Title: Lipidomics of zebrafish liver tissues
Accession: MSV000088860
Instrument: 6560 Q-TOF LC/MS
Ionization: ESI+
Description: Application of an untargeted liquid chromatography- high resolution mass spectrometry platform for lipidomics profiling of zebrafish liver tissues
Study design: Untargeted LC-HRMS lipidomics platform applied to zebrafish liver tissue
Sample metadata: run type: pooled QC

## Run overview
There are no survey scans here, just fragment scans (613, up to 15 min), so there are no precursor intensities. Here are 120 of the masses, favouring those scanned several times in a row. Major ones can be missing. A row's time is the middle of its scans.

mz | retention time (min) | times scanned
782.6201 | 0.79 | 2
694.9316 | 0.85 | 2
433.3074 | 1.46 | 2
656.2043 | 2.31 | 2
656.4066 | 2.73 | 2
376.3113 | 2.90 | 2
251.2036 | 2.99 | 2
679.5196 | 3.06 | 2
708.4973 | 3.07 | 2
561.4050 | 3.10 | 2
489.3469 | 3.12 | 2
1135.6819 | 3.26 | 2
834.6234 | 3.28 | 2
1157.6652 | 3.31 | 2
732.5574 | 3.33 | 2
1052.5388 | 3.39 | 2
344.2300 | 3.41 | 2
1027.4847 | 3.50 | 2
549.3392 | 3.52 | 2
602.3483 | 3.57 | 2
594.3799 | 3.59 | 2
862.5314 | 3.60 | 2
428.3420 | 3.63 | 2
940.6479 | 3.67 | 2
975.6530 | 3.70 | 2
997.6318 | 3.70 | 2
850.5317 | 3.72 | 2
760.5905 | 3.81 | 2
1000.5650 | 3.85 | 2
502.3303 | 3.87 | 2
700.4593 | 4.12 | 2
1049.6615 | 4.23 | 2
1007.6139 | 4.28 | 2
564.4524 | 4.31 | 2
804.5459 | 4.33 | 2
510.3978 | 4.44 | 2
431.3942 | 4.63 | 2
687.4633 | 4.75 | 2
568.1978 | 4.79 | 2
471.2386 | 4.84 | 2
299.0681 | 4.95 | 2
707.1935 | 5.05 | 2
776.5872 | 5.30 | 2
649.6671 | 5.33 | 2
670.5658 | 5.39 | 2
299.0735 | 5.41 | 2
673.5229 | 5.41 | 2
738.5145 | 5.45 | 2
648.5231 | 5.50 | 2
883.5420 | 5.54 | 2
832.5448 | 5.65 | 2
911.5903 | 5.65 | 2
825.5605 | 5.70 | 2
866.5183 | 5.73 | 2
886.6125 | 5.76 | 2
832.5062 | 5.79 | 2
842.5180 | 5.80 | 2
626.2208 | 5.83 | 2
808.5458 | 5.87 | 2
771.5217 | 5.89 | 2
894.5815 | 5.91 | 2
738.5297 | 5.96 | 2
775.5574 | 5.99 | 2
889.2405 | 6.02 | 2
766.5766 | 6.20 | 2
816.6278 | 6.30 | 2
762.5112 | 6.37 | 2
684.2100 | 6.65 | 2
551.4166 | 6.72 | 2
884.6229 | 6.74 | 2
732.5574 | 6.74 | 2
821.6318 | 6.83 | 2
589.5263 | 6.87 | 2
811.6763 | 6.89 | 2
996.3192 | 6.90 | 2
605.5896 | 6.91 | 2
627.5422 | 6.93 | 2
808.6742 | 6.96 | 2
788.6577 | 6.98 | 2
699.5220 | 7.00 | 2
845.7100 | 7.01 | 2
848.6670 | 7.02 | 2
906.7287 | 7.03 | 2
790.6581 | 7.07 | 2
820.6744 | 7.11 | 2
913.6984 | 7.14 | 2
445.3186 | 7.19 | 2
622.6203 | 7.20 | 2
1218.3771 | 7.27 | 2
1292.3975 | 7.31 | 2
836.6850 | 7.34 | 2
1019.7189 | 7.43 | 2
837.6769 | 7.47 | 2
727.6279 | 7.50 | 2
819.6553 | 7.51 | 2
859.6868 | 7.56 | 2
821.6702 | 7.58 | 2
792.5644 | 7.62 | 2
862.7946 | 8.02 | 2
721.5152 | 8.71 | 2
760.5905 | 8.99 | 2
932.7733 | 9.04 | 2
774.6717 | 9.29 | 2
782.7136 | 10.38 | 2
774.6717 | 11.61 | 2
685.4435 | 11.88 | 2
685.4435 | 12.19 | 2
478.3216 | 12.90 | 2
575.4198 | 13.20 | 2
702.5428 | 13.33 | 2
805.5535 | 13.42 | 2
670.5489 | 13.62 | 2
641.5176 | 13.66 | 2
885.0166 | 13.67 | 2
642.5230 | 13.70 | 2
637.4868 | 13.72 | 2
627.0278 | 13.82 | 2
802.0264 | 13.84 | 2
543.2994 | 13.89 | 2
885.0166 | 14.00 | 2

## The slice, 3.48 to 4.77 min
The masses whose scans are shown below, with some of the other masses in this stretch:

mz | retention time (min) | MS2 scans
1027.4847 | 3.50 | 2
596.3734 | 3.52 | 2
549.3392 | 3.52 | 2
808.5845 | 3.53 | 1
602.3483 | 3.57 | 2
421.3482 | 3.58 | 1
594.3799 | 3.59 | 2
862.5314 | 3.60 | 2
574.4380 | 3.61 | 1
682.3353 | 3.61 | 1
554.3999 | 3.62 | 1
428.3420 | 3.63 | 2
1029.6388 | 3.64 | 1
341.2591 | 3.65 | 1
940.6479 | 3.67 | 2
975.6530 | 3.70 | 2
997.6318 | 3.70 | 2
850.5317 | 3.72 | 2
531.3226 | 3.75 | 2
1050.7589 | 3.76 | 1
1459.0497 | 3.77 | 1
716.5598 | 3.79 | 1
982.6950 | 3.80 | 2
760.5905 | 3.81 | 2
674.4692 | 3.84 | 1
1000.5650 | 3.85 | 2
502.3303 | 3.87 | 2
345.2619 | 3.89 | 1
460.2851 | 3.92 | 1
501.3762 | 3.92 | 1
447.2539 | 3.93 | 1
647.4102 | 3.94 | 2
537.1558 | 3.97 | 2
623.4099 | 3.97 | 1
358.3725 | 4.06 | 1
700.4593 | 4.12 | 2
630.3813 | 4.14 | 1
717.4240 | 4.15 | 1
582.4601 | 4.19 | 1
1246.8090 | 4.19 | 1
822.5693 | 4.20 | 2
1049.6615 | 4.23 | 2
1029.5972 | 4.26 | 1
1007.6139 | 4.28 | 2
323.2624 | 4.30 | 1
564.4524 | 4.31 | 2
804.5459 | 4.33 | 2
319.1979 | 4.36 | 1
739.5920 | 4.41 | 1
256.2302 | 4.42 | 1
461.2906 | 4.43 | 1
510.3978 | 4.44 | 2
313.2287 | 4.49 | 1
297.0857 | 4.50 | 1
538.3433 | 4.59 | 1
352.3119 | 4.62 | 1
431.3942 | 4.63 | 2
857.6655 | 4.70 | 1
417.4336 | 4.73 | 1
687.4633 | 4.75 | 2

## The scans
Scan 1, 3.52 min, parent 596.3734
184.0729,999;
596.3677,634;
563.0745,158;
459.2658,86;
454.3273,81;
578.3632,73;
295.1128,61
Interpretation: Likely the lipid LPC 24:6 (C32H54NO7P, [M+H]+). (p = 0.81).
Peak formulas, by exact mass:
184.0729 C5H15NO4P+
295.1128 C22H15O+
454.3273 C22H49NO6P+
578.3632 C32H53NO6P+
596.3677 C32H55NO7P+ (precursor)

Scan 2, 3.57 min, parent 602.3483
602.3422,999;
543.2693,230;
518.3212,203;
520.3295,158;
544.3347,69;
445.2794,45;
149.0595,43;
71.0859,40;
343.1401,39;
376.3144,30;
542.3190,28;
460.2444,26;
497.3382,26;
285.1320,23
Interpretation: Tentatively the lipid PC 20:1;O (C28H54NO9P, [M+Na]+). This scan alone may not settle the call. (p = 0.58).
Peak formulas, by exact mass:
71.0859 C5H11+
149.0595 C9H9O2+
497.3382 C26H51NaO5P+
542.3190 C26H50NNaO7P+
543.2693 C25H45NaO9P+
544.3347 C26H52NNaO7P+
602.3422 C28H54NNaO9P+ (precursor)

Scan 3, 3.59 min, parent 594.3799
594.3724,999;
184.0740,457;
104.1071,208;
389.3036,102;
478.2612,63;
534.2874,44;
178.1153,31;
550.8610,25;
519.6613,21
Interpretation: Likely formula C29H56NO9P ([M+H]+, ion C29H57NO9P+). (p = 0.85). Likely class: Glycerophospholipids.
Peak formulas, by exact mass:
104.1071 C5H14NO+
184.0740 C5H15NO4P+
594.3724 C29H57NO9P+ (precursor)

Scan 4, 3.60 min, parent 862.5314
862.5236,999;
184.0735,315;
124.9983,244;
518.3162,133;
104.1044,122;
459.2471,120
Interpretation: Likely formula C47H76NO11P ([M+H]+, ion C47H77NO11P+). (p = 0.71).
Candidates for C47H76NO11P [M+H]+, with the chance of each:
CCCCCCCCCCCCCC(=O)OCC(COC(=O)CCCCCCCCCCOc1ccc(C(=O)c2ccc(OC)cc2)cc1)OP(=O)([O-])OCC[N+](C)(C)C, p=0.28
not listed, p=0.72
Peak formulas, by exact mass:
184.0735 C5H15NO4P+
518.3162 C30H47O5P+•
862.5236 C47H77NO11P+ (precursor)

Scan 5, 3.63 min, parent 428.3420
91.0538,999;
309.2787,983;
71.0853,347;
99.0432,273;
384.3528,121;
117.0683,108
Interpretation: Ranked ion formulas (unconfirmed): C24H46NO5+ 0.55. Assuming C24H46NO5+: assigned ions: 309.2787 C20H37O2+, 99.0432 C5H7O2+, 91.0538 C7H7+, 71.0853 C5H11+.

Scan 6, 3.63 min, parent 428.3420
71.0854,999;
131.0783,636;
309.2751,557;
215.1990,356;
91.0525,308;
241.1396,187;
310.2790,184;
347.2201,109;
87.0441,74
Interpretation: Low-mass fragments fit 87.0441 C4H7O2+, 71.0854 C5H11+.

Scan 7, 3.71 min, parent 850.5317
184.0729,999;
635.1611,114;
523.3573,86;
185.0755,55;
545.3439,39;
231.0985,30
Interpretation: Likely the lipid PC 38:8;O3 (C46H76NO11P, [M+H]+). (p = 0.74).
Peak formulas, by exact mass:
184.0729 C5H15NO4P+

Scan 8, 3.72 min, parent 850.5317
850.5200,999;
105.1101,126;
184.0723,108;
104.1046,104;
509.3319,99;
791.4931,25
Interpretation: Ion formula probably C46H77NO11P+.

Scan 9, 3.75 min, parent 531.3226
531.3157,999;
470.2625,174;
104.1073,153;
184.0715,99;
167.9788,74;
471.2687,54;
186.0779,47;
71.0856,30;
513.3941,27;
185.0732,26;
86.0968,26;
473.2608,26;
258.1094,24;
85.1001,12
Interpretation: Low-mass fragments fit 104.1073 C5H14NO+, 86.0968 C5H12N+, 85.1001 C6H13+, 71.0856 C5H11+. Commonly read as 104.1073 (choline), though other structures fit.

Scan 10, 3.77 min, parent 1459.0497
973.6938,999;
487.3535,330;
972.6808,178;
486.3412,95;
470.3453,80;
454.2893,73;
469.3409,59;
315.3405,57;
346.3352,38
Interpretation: [2M+NH4]+ of C38H72O12; a weak lead is CCCCCC=CCC=CCCCCCCCC(=O)OCCOCCOCCOCCOCCOCCOCCOCCOCCOCCO or something close to it. This ion alone may not settle the call. (p = 0.63).
Peak formulas, by exact mass:
470.3453 C26H48NO6+
486.3412 C26H48NO7+
487.3535 C34H47O2+
972.6808 C49H98NO17+

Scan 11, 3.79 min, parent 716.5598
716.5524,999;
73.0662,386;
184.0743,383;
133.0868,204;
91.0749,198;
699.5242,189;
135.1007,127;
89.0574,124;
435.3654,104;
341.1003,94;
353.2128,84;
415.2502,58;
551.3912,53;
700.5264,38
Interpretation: Precursor loses NH3 to 699.5242. Low-mass fragments fit 135.1007 C6H15O3+, 133.0868 C6H13O3+, 91.0749 C4H11O2+. Commonly read as 133.0868 (polyethylene glycol unit), though other structures fit.

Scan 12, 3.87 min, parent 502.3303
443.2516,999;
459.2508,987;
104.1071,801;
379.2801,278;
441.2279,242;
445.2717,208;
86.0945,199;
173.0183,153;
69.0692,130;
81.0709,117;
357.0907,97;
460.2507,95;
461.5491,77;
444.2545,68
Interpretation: Likely formula C24H50NO6P ([M+Na]+, ion C24H50NNaO6P+).

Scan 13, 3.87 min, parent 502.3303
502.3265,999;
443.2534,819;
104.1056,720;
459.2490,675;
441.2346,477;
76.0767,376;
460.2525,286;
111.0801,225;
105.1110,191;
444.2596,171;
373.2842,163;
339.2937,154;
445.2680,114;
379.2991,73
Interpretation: Likely formula C24H50NO6P ([M+Na]+, ion C24H50NNaO6P+).

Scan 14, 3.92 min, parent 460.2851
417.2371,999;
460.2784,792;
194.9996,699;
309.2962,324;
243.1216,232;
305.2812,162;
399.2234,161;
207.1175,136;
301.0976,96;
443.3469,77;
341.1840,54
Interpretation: Tentatively the lipid LPE O-16:1 (C21H44NO6P, [M+Na]+).

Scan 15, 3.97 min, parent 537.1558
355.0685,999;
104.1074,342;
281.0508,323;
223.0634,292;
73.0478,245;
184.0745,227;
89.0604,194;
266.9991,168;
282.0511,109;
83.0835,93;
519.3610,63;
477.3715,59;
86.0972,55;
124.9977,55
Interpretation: Low-mass fragments fit 104.1074 C5H14NO+, 89.0604 C4H9O2+, 86.0972 C5H12N+. Commonly read as 104.1074 (choline), 89.0604 (polyethylene glycol unit), though other structures fit.

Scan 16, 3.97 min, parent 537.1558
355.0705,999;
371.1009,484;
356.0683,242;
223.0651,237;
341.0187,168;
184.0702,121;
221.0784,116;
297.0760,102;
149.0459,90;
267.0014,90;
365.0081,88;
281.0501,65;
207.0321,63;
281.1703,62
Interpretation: Likely siloxane background ion. (p = 0.95)

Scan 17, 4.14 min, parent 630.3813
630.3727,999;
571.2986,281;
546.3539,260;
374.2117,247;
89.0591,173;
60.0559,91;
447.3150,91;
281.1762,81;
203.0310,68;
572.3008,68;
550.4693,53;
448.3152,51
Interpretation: Tentatively the lipid PC 22:1;O (C30H58NO9P, [M+Na]+). This scan alone may not settle the call. (p = 0.70).
Peak formulas, by exact mass:
89.0591 C4H9O2+
281.1762 C16H25O4+
571.2986 C27H49NaO9P+
630.3727 C30H58NNaO9P+ (precursor)

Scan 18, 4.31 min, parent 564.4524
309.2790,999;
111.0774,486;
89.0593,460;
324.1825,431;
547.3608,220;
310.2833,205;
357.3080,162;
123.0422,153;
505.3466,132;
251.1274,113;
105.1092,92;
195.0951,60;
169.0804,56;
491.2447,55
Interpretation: Ion formula probably C30H62NO8+.

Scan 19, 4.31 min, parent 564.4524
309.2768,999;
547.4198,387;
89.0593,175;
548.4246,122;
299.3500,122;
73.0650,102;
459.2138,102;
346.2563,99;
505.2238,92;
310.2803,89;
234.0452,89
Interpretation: [M+NH4]+ of C30H58O8; a weak lead is CCCCCCCCC=CCCCCCCCC(=O)OCCOCCOCCOCCOCCOCCO or something close to it. (p = 0.70). Likely class: Fatty Acyls.
Peak formulas, by exact mass:
73.0650 C4H9O+
309.2768 C20H37O2+
346.2563 C18H36NO5+
547.4198 C30H59O8+

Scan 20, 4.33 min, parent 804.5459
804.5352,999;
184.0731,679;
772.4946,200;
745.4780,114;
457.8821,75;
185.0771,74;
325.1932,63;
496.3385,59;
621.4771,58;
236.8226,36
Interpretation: Likely formula C42H78NO11P ([M+H]+, ion C42H79NO11P+). This scan alone may not settle the call. (p = 0.74).
Peak formulas, by exact mass:
184.0731 C5H15NO4P+
496.3385 C24H51NO7P+
804.5352 C42H79NO11P+ (precursor)

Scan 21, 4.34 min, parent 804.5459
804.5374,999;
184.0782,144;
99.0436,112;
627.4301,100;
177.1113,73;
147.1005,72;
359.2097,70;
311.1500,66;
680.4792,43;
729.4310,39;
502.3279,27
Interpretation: Ion formula probably C42H79NO11P+. This scan alone may not settle the call. (p = 0.81).
Peak formulas, by exact mass:
99.0436 C5H7O2+
147.1005 C7H15O3+
311.1500 C16H23O6+
359.2097 C21H29NO4+•
502.3279 C26H49NO6P+
680.4792 C39H69O7P+•
804.5374 C42H79NO11P+ (precursor)

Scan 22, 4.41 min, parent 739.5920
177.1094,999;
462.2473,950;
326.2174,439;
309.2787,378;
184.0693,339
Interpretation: Ion formula probably C45H80NaO6+. This ion alone may not settle the call.

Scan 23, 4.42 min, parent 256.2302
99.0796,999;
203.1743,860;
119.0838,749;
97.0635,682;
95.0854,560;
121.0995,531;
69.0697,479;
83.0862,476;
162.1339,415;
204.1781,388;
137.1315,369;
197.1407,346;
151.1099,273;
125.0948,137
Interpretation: No confident match or formula.

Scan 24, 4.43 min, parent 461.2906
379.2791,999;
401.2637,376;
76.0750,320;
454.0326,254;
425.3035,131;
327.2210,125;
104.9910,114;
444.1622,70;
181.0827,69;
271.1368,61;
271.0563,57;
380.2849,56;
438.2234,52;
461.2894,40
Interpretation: Ion formula probably C22H46KO7+. This ion alone may not settle the call.

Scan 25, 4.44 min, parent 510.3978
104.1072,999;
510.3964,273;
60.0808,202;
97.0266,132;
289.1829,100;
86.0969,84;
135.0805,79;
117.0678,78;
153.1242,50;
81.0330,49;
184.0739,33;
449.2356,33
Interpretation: Composition C26H57NO6P+; not identified further. (p = 0.91). Likely class: Glycerophospholipids.
Peak formulas, by exact mass:
60.0808 C3H10N+
81.0330 C5H5O+
86.0969 C5H12N+
104.1072 C5H14NO+
135.0805 C9H11O+
510.3964 C26H57NO6P+ (precursor)

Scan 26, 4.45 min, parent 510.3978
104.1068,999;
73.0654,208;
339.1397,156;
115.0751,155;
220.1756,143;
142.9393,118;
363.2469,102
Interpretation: Tentatively the lipid LPC O-18:0 (C26H56NO6P, [M+H]+). (p = 0.57).
Peak formulas, by exact mass:
73.0654 C4H9O+
104.1068 C5H14NO+
115.0751 C6H11O2+

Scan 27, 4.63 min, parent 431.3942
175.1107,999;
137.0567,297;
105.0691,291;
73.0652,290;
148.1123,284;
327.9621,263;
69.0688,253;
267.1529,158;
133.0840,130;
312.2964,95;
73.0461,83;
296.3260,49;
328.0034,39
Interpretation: Ranked ion formulas (unconfirmed): C29H51O2+ 0.32. Low-mass fragments fit 148.1123 C10H14N+, 105.0691 C8H9+, 73.0652 C4H9O+, 69.0688 C5H9+.

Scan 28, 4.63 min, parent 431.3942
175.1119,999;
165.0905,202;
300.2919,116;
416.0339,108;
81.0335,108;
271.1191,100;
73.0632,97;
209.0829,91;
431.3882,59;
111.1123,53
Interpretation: Ranked ion formulas (unconfirmed): C29H51O2+ 0.20.

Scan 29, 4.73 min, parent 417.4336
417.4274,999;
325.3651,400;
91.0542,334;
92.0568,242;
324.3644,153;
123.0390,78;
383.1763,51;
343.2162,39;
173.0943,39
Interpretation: Composition C29H54N+; not identified further. What was isolated is the M+1 isotope of that ion.

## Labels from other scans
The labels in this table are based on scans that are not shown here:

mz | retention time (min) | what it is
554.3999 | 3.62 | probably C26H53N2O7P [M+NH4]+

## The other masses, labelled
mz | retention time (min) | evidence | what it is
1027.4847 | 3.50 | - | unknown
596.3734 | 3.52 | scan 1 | likely LPC 24:6, C32H54NO7P [M+H]+
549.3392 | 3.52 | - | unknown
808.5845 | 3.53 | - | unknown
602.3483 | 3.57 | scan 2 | tentatively PC 20:1;O, C28H54NO9P [M+Na]+
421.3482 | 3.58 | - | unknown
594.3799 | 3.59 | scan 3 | probably C29H56NO9P [M+H]+
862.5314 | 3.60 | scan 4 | probably C47H76NO11P [M+H]+
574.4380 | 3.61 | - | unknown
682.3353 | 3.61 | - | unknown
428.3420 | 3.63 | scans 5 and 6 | unknown
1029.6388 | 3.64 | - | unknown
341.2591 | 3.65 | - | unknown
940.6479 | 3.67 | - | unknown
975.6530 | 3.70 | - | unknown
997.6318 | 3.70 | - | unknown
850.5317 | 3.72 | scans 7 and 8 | likely PC 38:8;O3, C46H76NO11P [M+H]+
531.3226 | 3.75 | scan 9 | unknown
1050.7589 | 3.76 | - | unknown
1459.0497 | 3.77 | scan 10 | tentatively CCCCCC=CCC=CCCCCCCCC(=O)OCCOCCOCCOCCOCCOCCOCCOCCOCCOCCO or an isomer, C38H72O12 [2M+NH4]+, usually a lab contaminant
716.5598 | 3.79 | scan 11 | unknown
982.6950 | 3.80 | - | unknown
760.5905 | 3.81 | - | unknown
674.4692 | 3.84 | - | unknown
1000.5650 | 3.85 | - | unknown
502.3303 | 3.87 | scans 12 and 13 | probably C24H50NO6P [M+Na]+
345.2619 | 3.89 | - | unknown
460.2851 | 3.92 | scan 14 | tentatively LPE O-16:1, C21H44NO6P [M+Na]+
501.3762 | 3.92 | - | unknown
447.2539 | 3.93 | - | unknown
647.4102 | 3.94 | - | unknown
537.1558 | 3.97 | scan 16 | probably a siloxane background ion
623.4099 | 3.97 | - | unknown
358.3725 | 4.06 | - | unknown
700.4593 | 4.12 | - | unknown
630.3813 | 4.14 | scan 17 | tentatively PC 22:1;O, C30H58NO9P [M+Na]+
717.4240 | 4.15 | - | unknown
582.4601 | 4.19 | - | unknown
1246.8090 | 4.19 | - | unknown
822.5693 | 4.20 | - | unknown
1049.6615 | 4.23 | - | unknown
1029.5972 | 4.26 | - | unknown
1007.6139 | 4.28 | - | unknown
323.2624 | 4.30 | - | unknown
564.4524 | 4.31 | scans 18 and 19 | tentatively CCCCCCCCC=CCCCCCCCC(=O)OCCOCCOCCOCCOCCOCCO or an isomer, C30H58O8 [M+NH4]+, usually a lab contaminant
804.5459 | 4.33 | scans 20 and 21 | probably C42H78NO11P [M+H]+
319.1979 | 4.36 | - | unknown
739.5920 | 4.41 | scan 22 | tentatively C45H80NaO6+
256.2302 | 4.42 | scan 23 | unknown
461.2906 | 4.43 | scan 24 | tentatively C22H46KO7+
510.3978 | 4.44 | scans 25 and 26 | tentatively LPC O-18:0, C26H56NO6P [M+H]+
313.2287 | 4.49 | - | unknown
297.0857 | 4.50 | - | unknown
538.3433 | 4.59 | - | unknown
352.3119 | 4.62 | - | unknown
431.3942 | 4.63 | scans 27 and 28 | unknown
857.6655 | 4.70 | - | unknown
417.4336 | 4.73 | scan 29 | perhaps an isotope peak of C29H54N+
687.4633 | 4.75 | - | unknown